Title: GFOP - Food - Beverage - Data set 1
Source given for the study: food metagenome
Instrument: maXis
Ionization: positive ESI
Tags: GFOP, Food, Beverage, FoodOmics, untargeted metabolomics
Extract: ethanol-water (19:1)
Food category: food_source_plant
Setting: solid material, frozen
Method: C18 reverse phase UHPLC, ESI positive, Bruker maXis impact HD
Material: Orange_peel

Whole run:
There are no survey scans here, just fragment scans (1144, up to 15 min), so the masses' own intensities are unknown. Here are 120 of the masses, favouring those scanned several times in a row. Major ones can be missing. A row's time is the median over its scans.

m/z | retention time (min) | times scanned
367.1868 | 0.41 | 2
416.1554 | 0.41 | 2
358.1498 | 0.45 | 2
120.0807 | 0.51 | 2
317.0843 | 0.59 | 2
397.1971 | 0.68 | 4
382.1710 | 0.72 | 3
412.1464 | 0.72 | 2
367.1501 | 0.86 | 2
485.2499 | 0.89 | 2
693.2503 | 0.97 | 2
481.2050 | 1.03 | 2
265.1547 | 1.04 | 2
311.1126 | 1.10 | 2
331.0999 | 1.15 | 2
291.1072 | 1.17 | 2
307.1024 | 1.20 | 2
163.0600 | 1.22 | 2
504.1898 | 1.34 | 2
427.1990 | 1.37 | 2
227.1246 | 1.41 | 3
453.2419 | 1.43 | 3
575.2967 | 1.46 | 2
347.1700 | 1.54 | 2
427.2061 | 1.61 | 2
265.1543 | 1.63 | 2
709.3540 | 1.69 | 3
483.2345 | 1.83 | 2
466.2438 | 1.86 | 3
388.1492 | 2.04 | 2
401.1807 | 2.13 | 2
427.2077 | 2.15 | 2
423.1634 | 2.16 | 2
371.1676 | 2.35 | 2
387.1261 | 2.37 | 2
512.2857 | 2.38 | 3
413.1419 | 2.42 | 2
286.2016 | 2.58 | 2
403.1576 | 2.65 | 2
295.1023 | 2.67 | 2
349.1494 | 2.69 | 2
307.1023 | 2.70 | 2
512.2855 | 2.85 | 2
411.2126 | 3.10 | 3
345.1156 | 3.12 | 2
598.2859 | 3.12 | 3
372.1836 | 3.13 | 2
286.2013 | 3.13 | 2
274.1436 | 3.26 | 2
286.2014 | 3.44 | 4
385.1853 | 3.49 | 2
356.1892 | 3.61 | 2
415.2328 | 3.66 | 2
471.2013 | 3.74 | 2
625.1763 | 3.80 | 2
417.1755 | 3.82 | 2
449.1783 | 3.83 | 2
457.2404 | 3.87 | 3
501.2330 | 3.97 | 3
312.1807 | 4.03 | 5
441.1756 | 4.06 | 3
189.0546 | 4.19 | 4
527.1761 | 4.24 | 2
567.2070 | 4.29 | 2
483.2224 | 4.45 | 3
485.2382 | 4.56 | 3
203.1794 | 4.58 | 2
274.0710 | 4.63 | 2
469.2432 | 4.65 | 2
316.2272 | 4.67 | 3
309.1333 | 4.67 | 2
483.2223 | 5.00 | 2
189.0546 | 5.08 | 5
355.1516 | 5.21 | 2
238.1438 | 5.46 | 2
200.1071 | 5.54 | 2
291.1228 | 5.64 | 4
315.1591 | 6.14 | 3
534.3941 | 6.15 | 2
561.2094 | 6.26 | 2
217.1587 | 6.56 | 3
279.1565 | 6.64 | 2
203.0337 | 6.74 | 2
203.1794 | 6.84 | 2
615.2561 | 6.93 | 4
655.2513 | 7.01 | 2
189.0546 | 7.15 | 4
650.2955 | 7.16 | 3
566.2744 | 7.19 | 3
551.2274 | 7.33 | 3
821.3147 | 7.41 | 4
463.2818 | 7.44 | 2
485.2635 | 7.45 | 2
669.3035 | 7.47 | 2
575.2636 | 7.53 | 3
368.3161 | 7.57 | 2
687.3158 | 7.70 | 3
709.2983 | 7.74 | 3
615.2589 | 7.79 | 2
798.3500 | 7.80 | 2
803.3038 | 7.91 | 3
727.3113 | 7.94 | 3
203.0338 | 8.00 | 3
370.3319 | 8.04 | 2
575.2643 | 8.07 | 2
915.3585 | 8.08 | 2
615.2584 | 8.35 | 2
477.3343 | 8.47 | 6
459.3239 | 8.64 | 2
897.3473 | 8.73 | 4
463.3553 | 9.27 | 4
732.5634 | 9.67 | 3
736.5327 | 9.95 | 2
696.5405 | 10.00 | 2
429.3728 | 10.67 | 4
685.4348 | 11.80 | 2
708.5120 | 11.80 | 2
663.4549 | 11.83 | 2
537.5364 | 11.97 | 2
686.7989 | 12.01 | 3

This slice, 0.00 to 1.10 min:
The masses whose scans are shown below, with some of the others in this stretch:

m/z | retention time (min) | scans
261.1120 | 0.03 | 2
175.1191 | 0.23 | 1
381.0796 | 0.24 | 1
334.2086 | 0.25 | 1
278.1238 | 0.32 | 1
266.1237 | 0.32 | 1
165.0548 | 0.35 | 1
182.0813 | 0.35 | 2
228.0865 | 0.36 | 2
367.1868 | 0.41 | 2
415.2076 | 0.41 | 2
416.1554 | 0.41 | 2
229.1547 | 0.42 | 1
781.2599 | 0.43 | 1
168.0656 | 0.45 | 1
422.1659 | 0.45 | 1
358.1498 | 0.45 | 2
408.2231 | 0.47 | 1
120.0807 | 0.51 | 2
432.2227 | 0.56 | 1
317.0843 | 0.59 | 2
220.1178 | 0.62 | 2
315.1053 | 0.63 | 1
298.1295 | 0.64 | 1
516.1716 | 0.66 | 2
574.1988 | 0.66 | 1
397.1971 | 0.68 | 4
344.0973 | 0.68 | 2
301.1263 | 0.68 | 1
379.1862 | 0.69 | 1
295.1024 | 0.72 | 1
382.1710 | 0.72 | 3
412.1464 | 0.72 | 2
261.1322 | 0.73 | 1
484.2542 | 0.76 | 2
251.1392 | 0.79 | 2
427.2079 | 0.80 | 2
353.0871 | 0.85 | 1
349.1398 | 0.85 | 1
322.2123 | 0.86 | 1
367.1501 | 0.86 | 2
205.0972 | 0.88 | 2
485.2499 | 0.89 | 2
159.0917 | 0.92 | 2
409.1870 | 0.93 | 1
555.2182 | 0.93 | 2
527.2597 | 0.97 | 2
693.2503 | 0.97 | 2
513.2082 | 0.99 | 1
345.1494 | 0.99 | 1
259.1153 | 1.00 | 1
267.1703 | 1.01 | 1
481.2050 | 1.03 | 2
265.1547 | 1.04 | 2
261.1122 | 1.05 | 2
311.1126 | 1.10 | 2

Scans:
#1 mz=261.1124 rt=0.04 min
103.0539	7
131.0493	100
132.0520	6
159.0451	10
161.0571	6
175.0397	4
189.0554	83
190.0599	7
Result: Likely formula C15H16O4 ([M+H]+, ion C15H17O4+). Estimated probability 0.74. Class: Coumarins and derivatives.
Fragment ions: 103.0539 = C8H7+ | 131.0493 = C9H7O+ | 189.0554 = C11H9O3+ loss of C4H8O
Candidates, with the chance of each: 0.13 Meranzin, COc1ccc2ccc(=O)oc2c1CC(O)C(C)(C)O as [M+H-H2O]+ | 0.09 Isomeranzin, COc1ccc2ccc(=O)oc2c1CC(=O)C(C)C as [M+H]+ | 0.08 Meranzin, COc1ccc2ccc(=O)oc2c1CC1OC1(C)C as [M+H]+ | 0.70 none of these

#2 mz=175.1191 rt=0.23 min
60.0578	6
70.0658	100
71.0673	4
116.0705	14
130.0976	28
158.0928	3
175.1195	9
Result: Neutral formula C6H14N4O2 ([M+H]+); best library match Arginine, SMILES N=C(N)NCCCC(N)C(=O)O. Belongs to Organic acids and derivatives / Carboxylic acids and derivatives.
Fragment ions: 70.0658 = C4H8N+ | 116.0705 = C5H10NO2+ (*CCCC(N)C(=O)O) | 130.0976 = C5H12N3O+ loss of CH3NO | 158.0928 = C6H12N3O2+ loss of NH3 | 175.1195 = C6H15N4O2+ precursor

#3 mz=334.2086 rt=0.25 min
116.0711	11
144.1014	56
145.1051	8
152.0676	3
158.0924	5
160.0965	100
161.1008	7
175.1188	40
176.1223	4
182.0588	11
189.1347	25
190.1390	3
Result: By mass alone: 160.0965 C7H14NO3+, 144.1014 C7H14NO2+, 116.0711 C5H10NO2+.

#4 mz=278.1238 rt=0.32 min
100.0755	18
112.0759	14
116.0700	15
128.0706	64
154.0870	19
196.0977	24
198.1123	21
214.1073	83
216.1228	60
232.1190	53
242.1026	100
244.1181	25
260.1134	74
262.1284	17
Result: Likely formula C11H19NO7 ([M+H]+, ion C11H20NO7+). Estimated probability 0.98. Class: Carboxylic acids and derivatives.
Fragment ions: 100.0755 = C5H10NO+ | 112.0759 = C6H10NO+ | 116.0700 = C5H10NO2+ | 128.0706 = C6H10NO2+ | 154.0870 = C8H12NO2+ | 196.0977 = C10H14NO3+ | 198.1123 = C10H16NO3+ loss of CH4O4 | 214.1073 = C10H16NO4+ loss of CH2O2 + H2O | 216.1228 = C10H18NO4+ loss of CH2O3 | 242.1026 = C11H16NO5+ loss of 2 H2O | 260.1134 = C11H18NO6+ loss of H2O
Candidates for C11H19NO7 [M+H]+, with the chance of each: 0.25 O=C(CN1CCCC1C(=O)O)C(O)C(O)C(O)CO | 0.12 O=C(O)C1CCCN1CC1(O)OCC(O)C(O)C1O | 0.07 N-(1-Deoxy-1-fructosyl)proline, O=C(O)C1CCCN1CC1(O)OC(CO)C(O)C1O | 0.05 O=C(O)C1CCCN1C1C(O)OC(CO)C(O)C1O | 0.51 none of these

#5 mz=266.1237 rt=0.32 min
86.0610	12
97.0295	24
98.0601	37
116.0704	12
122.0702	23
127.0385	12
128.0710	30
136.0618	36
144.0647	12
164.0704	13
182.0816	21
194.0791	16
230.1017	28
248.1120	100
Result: Likely formula C10H19NO7 ([M+H]+, ion C10H20NO7+). Estimated probability 0.94. Class: Carboxylic acids and derivatives.
Fragment ions: 98.0601 = C5H8NO+ | 116.0704 = C5H10NO2+ | 127.0385 = C6H7O3+ | 128.0710 = C6H10NO2+ | 144.0647 = C6H10NO3+ | 164.0704 = C9H10NO2+ | 182.0816 = C9H12NO3+ | 230.1017 = C10H16NO5+ loss of 2 H2O | 248.1120 = C10H18NO6+ loss of H2O
Candidates for C10H19NO7 [M+H]+, with the chance of each: 0.30 1-[(3-carboxypropyl)amino]-1-deoxy-fructofuranose, O=C(O)CCCNCC1(O)OC(CO)C(O)C1O | 0.09 O=C(O)CCCNCC1(O)OCC(O)C(O)C1O | 0.06 O=C(O)CCCNC1C(O)OC(CO)C(O)C1O | 0.04 O=C(O)CCCNCC(=O)C(O)C(O)C(O)CO | 0.03 O=C(O)CCCNCC1OC(O)(CO)C(O)C1O | 0.48 none of these

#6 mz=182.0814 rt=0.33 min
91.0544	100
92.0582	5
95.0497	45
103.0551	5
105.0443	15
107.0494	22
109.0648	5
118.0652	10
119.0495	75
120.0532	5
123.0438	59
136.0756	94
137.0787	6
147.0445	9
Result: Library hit: Tyrosine; C9H11NO3; [M+H]+; NC(Cc1ccc(O)cc1)C(=O)O. Compound class: Organic acids and derivatives > Carboxylic acids and derivatives.
Fragment ions: 91.0544 = C7H7+ benzyl/tropylium | 95.0497 = C6H7O+ (*c1ccc(O)cc1) | 103.0551 = C8H7+ loss of CH5NO3 | 107.0494 = C7H7O+ hydroxybenzyl | 109.0648 = C7H9O+ (*Cc1ccc(O)cc1) | 118.0652 = C8H8N+ loss of CH2O2 + H2O | 119.0495 = C8H7O+ loss of CH5NO2 | 123.0438 = C7H7O2+ loss of C2H5NO | 136.0756 = C8H10NO+ tyrosine immonium | 147.0445 = C9H7O2+ loss of H2O + NH3

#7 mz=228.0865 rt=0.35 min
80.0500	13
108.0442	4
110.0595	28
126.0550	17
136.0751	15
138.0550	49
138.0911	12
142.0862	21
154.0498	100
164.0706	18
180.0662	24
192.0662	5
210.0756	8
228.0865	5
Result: Composition C10H14NO5+; not identified further. Estimated probability 0.99.
Fragment ions: 80.0500 = C5H6N+ | 108.0442 = C6H6NO+ | 110.0595 = C6H8NO+ | 126.0550 = C6H8NO2+ | 136.0751 = C8H10NO+ loss of C2H4O4 | 138.0550 = C7H8NO2+ loss of C3H6O3 | 138.0911 = C8H12NO+ loss of C2H2O4 | 142.0862 = C7H12NO2+ loss of C3H2O3 | 154.0498 = C7H8NO3+ loss of C3H6O2 | 164.0706 = C9H10NO2+ loss of CH2O2 + H2O | 180.0662 = C9H10NO3+ loss of CH4O2 | 192.0662 = C10H10NO3+ loss of 2 H2O | 210.0756 = C10H12NO4+ loss of H2O | 228.0865 = C10H14NO5+ precursor

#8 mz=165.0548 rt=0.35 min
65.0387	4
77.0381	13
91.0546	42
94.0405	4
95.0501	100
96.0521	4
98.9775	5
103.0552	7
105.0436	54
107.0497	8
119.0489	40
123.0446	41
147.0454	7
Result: Comes out with scan 6, and the two masses fit one molecule, C9H11NO3, as [M+H]+ there and [M+H-NH3]+ here. The ion is then C9H9O3+.

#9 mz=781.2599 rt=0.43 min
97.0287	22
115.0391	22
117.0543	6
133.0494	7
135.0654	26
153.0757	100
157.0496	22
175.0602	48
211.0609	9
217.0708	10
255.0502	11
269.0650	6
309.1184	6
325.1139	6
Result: Best ion formula, uncertain: C29H49O24+. Estimated probability 0.55.
Fragment ions: 97.0287 = C5H5O2+ | 115.0391 = C5H7O3+ | 117.0543 = C5H9O3+ | 133.0494 = C5H9O4+ | 135.0654 = C5H11O4+ | 153.0757 = C5H13O5+ | 157.0496 = C7H9O4+ | 175.0602 = C7H11O5+ | 211.0609 = C10H11O5+ | 217.0708 = C9H13O6+ | 255.0502 = C11H11O7+ | 269.0650 = C12H13O7+ | 309.1184 = C12H21O9+

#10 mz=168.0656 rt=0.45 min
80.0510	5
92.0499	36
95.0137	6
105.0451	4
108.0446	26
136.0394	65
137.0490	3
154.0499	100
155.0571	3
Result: Likely formula C8H9NO3 ([M+H]+, ion C8H10NO3+). Estimated probability 0.99. Class: Pyridines and derivatives.
Fragment ions: 92.0499 = C6H6N+ loss of C2H4O3 | 108.0446 = C6H6NO+ loss of C2H4O2 | 136.0394 = C7H6NO2+ loss of CH4O | 154.0499 = C7H8NO3+ loss of CH2

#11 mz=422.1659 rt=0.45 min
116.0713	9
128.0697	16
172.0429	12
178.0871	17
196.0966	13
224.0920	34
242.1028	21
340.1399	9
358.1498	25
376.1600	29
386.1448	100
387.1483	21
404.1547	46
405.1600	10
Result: Likely formula C17H27NO11 ([M+H]+, ion C17H28NO11+). Estimated probability 0.82.
Fragment ions: 116.0713 = C5H10NO2+ | 128.0697 = C6H10NO2+ | 178.0871 = C10H12NO2+ | 196.0966 = C10H14NO3+ | 224.0920 = C11H14NO4+ | 242.1028 = C11H16NO5+ | 340.1399 = C16H22NO7+ | 358.1498 = C16H24NO8+ loss of CH2O2 + H2O | 376.1600 = C16H26NO9+ loss of CH2O2 | 386.1448 = C17H24NO9+ loss of 2 H2O | 404.1547 = C17H26NO10+ loss of H2O

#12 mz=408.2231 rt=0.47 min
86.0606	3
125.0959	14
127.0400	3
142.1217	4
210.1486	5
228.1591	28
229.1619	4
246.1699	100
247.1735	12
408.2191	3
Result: Neutral losses: C6H10O5 to 246.1699, C6H12O6 to 228.1591. Formula candidates: C18H34NO9+, score 0.51. The first would be C18H30O9 as [M+NH4]+. Assuming C18H34NO9+: assigned product ions: 246.1699 C12H24NO4+, 228.1591 C12H22NO3+, 210.1486 C12H20NO2+, 125.0959 C8H13O+.

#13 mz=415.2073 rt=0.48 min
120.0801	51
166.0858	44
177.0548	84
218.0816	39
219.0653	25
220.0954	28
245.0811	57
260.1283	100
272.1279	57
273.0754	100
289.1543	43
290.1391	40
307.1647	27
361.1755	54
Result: Likely metal adduct ion. Estimated probability 0.60.

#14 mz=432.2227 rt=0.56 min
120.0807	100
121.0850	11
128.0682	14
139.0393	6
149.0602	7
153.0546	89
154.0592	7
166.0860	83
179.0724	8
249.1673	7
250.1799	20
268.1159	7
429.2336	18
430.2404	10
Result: By mass alone: 153.0546 C8H9O3+, 139.0393 C7H7O3+, 120.0807 C8H10N+.

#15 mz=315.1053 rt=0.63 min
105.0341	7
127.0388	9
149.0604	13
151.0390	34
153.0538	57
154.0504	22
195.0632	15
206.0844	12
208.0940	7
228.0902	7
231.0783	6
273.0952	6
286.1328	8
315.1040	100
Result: Best ion formula, uncertain: C12H20NaO8+. Estimated probability 0.55.
Fragment ions: 105.0341 = C7H5O+ | 127.0388 = C6H7O3+ | 149.0604 = C9H9O2+ | 151.0390 = C8H7O3+ | 153.0538 = C8H9O3+ | 195.0632 = C8H12NaO4+ | 273.0952 = C10H18NaO7+ loss of C2H2O | 315.1040 = C12H20NaO8+ precursor

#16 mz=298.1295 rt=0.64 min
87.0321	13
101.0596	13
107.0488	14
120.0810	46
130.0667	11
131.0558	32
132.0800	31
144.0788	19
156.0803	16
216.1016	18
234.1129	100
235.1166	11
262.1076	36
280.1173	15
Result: Likely formula C14H19NO6 ([M+H]+, ion C14H20NO6+). Estimated probability 0.97. Class: Carboxylic acids and derivatives.
Fragment ions: 101.0596 = C5H9O2+ | 107.0488 = C7H7O+ | 120.0810 = C8H10N+ | 132.0800 = C9H10N+ | 156.0803 = C11H10N+ | 216.1016 = C13H14NO2+ | 234.1129 = C13H16NO3+ loss of CH2O2 + H2O | 262.1076 = C14H16NO4+ loss of 2 H2O | 280.1173 = C14H18NO5+ loss of H2O
Candidates for C14H19NO6 [M+H]+, with the chance of each: 0.28 O=C(O)C(Cc1ccccc1)NCC1(O)OCC(O)C1O | 0.05 O=CC(NC(Cc1ccccc1)C(=O)O)C(O)C(O)CO (in silico) | 0.03 O=C(O)C(Cc1ccccc1)N=CC(O)C(O)C(O)CO (in silico) | 0.64 none of these

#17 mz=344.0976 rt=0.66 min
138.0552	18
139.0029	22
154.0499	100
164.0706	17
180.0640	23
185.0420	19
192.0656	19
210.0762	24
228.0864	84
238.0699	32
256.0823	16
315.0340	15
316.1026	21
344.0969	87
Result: Best ion formula, uncertain: C14H18NO9+. Estimated probability 0.73.
Fragment ions: 138.0552 = C7H8NO2+ | 154.0499 = C7H8NO3+ | 164.0706 = C9H10NO2+ | 192.0656 = C10H10NO3+ | 210.0762 = C10H12NO4+ | 228.0864 = C10H14NO5+ | 238.0699 = C11H12NO5+ | 256.0823 = C11H14NO6+ loss of C3H4O3 | 316.1026 = C13H18NO8+ loss of CO | 344.0969 = C14H18NO9+ precursor

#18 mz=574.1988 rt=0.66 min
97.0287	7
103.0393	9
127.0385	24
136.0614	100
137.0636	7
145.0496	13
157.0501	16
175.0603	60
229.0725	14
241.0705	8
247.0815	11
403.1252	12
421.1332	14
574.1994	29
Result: By mass alone: 145.0496 C6H9O4+, 136.0614 C5H6N5+, 127.0385 C6H7O3+, 103.0393 C4H7O3+, 97.0287 C5H5O2+.

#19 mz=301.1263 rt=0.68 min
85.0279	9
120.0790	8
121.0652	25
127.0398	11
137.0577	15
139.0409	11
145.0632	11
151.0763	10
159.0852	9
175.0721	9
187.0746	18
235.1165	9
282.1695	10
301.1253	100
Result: By mass alone: 121.0652 C8H9O+, 85.0279 C4H5O2+.

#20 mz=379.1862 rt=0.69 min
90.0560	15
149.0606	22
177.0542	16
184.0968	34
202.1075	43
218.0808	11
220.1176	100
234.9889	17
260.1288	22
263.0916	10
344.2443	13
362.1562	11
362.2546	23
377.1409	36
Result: Best ion formula, uncertain: C19H27N2O6+. Estimated probability 0.53.
Fragment ions: 149.0606 = C9H9O2+ | 177.0542 = C10H9O3+ | 184.0968 = C9H14NO3+ | 202.1075 = C9H16NO4+ | 218.0808 = C12H12NO3+ | 220.1176 = C9H18NO5+ | 260.1288 = C15H18NO3+ | 263.0916 = C14H15O5+
Candidates for C19H23NO6 [M+NH4]+, with the chance of each: 0.12 CCC(C)C(NC(=O)C(C)Oc1ccc2c(C)cc(=O)oc2c1)C(=O)O | 0.05 Cc1cc(=O)oc2cc(OC(C)C(=O)NC(CC(C)C)C(=O)O)ccc12 | 0.83 none of these

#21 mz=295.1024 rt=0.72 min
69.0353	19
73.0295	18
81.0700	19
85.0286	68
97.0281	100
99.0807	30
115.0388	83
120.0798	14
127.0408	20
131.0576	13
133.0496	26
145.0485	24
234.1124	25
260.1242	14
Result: Neutral losses: C6H10O5 to 133.0496, C6H12O6 to 115.0388. Formula candidates: C11H19O9+, score 0.62. The first would be C11H18O9 as [M+H]+. Assuming C11H19O9+: fragment formulas: 145.0485 C6H9O4+, 133.0496 C5H9O4+, 115.0388 C5H7O3+, 99.0807 C6H11O+, 97.0281 C5H5O2+, 85.0286 C4H5O2+, 81.0700 C6H9+. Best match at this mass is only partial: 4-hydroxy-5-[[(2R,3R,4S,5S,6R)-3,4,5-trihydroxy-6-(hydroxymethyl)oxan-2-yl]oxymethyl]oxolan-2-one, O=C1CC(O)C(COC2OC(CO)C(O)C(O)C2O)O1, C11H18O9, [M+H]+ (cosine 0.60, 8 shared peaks).

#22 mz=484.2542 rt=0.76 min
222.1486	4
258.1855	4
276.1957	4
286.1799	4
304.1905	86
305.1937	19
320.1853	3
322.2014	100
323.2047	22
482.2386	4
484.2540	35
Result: Likely formula C24H37NO9 ([M+H]+, ion C24H38NO9+). Estimated probability 0.90.
Fragment ions: 276.1957 = C17H26NO2+ | 286.1799 = C18H24NO2+ | 304.1905 = C18H26NO3+ | 322.2014 = C18H28NO4+ | 484.2540 = C24H38NO9+ precursor

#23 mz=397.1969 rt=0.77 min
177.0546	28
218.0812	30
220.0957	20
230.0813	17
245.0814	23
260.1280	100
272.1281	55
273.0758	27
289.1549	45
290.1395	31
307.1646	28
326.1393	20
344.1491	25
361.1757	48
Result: Best ion formula, uncertain: C19H29N2O7+. Estimated probability 0.69.
Fragment ions: 177.0546 = C10H9O3+ | 218.0812 = C12H12NO3+ | 260.1280 = C15H18NO3+ | 272.1281 = C16H18NO3+ | 289.1549 = C16H21N2O3+ | 290.1395 = C16H20NO4+ | 307.1646 = C16H23N2O4+ loss of C3H6O3 | 326.1393 = C19H20NO4+ | 344.1491 = C19H22NO5+ loss of 2 H2O + NH3 | 361.1757 = C19H25N2O5+ loss of 2 H2O

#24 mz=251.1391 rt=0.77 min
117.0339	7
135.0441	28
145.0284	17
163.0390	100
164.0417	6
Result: [M+H]+ of C13H18N2O3, probably Caffeoyl putrescin, NCCCCNC(=O)C=Cc1ccc(O)c(O)c1. Estimated probability 0.88. Class: Cinnamic acids and derivatives.
Fragment ions: 117.0339 = C8H5O+ | 135.0441 = C8H7O2+ (*C=Cc1ccc(O)c(O)c1) | 163.0390 = C9H7O3+ caffeoyl acylium
Candidates for C13H18N2O3 [M+H]+, with the chance of each: 0.88 Caffeoyl putrescin, NCCCCNC(=O)C=Cc1ccc(O)c(O)c1 | 0.12 none of these

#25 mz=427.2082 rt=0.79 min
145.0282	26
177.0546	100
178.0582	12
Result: Likely formula C20H30N2O8 ([M+H]+, ion C20H31N2O8+). Estimated probability 0.94. Class: Cinnamic acids and derivatives.
Fragment ions: 145.0282 = C9H5O2+ | 177.0546 = C10H9O3+
Candidates for C20H30N2O8 [M+H]+, with the chance of each: 0.21 COc1cc(C=CC(=O)NCCCCNCC(=O)C(O)C(O)C(O)CO)ccc1O (in silico) | 0.79 none of these

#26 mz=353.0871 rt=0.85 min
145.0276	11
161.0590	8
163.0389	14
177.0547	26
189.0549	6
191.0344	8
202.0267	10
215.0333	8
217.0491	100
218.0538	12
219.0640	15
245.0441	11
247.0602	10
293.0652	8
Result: Likely formula C16H16O9 ([M+H]+, ion C16H17O9+). Estimated probability 0.94.
Fragment ions: 145.0276 = C9H5O2+ | 161.0590 = C10H9O2+ | 163.0389 = C9H7O3+ | 177.0547 = C10H9O3+ | 189.0549 = C11H9O3+ | 191.0344 = C10H7O4+ | 202.0267 = C11H6O4+• | 215.0333 = C12H7O4+ | 217.0491 = C12H9O4+ | 245.0441 = C13H9O5+ | 247.0602 = C13H11O5+ | 293.0652 = C14H13O7+ loss of C2H4O2

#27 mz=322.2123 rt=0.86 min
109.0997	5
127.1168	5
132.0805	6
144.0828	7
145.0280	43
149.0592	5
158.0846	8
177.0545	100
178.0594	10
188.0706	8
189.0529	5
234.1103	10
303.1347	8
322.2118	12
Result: Tentatively COc1cc(C=CC(=O)NCCCCNCCCN)ccc1O (C17H27N3O3, [M+H]+). A better scan would help confirm this. Estimated probability 0.53.
Fragment ions: 132.0805 = C9H10N+ | 145.0280 = C9H5O2+ | 149.0592 = C9H9O2+ | 177.0545 = C10H9O3+ | 322.2118 = C17H28N3O3+ precursor
Candidates for C17H27N3O3 [M+H]+, with the chance of each: 0.53 COc1cc(C=CC(=O)NCCCCNCCCN)ccc1O | 0.05 COc1cc(C=CC(=O)NCCCNCCCCN)ccc1O (in silico) | 0.42 none of these

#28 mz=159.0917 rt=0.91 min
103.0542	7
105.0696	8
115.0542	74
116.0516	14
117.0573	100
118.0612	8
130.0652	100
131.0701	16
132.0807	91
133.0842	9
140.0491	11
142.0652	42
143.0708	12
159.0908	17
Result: Composition C10H11N2+; not identified further. Estimated probability 1.00. Class: Indoles and derivatives.
Fragment ions: 103.0542 = C8H7+ loss of C2H4N2 | 105.0696 = C8H9+ loss of C2H2N2 | 115.0542 = C9H7+ loss of CH4N2 | 117.0573 = C8H7N+• | 130.0652 = C9H8N+ loss of CH3N | 132.0807 = C9H10N+ loss of HCN | 142.0652 = C10H8N+ loss of NH3 | 159.0908 = C10H11N2+ precursor

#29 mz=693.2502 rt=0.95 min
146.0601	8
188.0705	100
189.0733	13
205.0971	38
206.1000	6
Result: Formula candidates: C33H45N2O10S2+, score 0.12.

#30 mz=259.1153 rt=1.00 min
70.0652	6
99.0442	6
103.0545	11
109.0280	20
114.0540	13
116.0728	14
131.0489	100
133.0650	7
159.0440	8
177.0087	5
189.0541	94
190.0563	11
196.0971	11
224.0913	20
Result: By mass alone: 109.0280 C6H5O2+, 103.0545 C8H7+, 70.0652 C4H8N+.

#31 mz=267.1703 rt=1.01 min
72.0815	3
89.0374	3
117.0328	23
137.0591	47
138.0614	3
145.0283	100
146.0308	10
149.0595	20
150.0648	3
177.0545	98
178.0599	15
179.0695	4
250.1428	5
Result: Best ion formula, uncertain: C14H23N2O3+. Estimated probability 0.68.
Fragment ions: 117.0328 = C8H5O+ | 137.0591 = C8H9O2+ | 145.0283 = C9H5O2+ | 149.0595 = C9H9O2+ | 250.1428 = C14H20NO3+ loss of NH3
Candidates, with the chance of each: 0.15 COc1cc(CCC(=O)NCCCCN)ccc1O as [M+H]+ | 0.13 COc1cc(C=CC(=O)NCC(C)C)ccc1O as [M+NH4]+ | 0.04 N-butyl-3-(4-hydroxy-3-methoxyphenyl)prop-2-enamide, CCCCNC(=O)C=Cc1ccc(O)c(OC)c1 as [M+NH4]+ | 0.68 none of these

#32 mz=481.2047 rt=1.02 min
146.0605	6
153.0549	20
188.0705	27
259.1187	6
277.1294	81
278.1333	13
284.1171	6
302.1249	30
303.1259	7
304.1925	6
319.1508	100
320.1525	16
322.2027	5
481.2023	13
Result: Neutral losses: C6H10O5 to 319.1508. By mass alone: 153.0549 C8H9O3+.

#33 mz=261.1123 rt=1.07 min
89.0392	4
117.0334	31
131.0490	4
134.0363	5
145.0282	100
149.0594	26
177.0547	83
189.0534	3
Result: Composition C15H17O4+; not identified further. Estimated probability 1.00. Class: Cinnamic acids and derivatives.
Fragment ions: 89.0392 = C7H5+ | 117.0334 = C8H5O+ | 145.0282 = C9H5O2+ | 149.0594 = C9H9O2+ | 177.0547 = C10H9O3+ loss of C5H8O

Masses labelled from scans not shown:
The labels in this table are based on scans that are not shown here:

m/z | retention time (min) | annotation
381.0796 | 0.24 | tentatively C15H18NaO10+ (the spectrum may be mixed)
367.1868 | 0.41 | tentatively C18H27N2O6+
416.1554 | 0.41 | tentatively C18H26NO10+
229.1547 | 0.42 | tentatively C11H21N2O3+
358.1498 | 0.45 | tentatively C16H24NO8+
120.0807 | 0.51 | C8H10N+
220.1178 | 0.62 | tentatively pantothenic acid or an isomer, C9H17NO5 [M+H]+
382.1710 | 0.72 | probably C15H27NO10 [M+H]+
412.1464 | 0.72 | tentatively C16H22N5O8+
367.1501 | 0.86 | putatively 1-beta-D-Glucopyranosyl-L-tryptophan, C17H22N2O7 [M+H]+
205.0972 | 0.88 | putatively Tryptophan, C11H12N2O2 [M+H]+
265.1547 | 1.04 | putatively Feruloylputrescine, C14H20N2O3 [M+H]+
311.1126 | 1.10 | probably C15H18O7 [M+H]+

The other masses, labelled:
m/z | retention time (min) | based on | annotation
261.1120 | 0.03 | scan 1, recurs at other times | probably C15H16O4 [M+H]+ (perhaps background, or a peak's tail)
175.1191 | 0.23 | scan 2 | putatively Arginine, C6H14N4O2 [M+H]+
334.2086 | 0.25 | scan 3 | not assigned
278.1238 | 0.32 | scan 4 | probably C11H19NO7 [M+H]+
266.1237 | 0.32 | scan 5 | probably C10H19NO7 [M+H]+
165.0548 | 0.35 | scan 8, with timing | probably [M+H-NH3]+ of the molecule that gives 182.0813 (putatively Tyrosine)
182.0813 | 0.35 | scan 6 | putatively Tyrosine, C9H11NO3 [M+H]+
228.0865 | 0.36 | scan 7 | C10H14NO5+
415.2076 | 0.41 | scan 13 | probably a metal adduct ion
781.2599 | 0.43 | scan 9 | tentatively C29H49O24+
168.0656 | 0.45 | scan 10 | probably C8H9NO3 [M+H]+
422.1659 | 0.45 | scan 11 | probably C17H27NO11 [M+H]+
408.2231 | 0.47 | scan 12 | not assigned
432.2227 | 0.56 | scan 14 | not assigned
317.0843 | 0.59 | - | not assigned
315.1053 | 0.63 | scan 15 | tentatively C12H20NaO8+
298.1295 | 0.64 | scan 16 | probably C14H19NO6 [M+H]+
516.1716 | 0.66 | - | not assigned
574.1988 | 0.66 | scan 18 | not assigned
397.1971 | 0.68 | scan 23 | tentatively C19H29N2O7+
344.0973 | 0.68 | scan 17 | tentatively C14H18NO9+
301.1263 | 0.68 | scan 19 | not assigned
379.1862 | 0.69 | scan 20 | tentatively C19H27N2O6+
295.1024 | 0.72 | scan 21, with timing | probably [M+2Na-H]+ of the molecule that gives 251.1392 (likely Caffeoyl putrescin)
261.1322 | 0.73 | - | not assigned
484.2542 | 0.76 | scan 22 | probably C24H37NO9 [M+H]+
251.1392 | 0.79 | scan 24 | likely Caffeoyl putrescin, C13H18N2O3 [M+H]+
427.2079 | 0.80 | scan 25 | probably C20H30N2O8 [M+H]+
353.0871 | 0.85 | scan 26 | probably C16H16O9 [M+H]+
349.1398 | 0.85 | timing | probably [M+H-H2O]+ of the molecule that gives 367.1501 (putatively 1-beta-D-Glucopyranosyl-L-tryptophan)
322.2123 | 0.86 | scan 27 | tentatively COc1cc(C=CC(=O)NCCCCNCCCN)ccc1O, C17H27N3O3 [M+H]+
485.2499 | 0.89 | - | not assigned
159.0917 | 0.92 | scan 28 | C10H11N2+
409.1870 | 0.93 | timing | probably [2M+H]+ of the molecule that gives 205.0972 (putatively Tryptophan)
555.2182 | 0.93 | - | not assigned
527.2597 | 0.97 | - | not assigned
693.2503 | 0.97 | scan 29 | not assigned
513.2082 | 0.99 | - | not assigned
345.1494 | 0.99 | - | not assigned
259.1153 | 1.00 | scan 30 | not assigned
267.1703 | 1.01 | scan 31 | tentatively C14H23N2O3+
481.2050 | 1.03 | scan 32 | not assigned
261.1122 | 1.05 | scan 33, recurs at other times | C15H17O4+ (perhaps background, or a peak's tail)

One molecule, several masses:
- At 0.35 min, 2 masses probably come from one molecule, putatively Tyrosine (C9H11NO3): 182.0813 [M+H]+ and 165.0548 [M+H-NH3]+.
- At 0.79 min, 2 masses probably come from one molecule, likely Caffeoyl putrescin (C13H18N2O3): 251.1392 [M+H]+ and 295.1024 [M+2Na-H]+.
- At 0.86 min, 2 masses probably come from one molecule, putatively 1-beta-D-Glucopyranosyl-L-tryptophan (C17H22N2O7): 367.1501 [M+H]+ and 349.1398 [M+H-H2O]+.
- At 0.88 min, 2 masses probably come from one molecule, putatively Tryptophan (C11H12N2O2): 205.0972 [M+H]+ and 409.1870 [2M+H]+.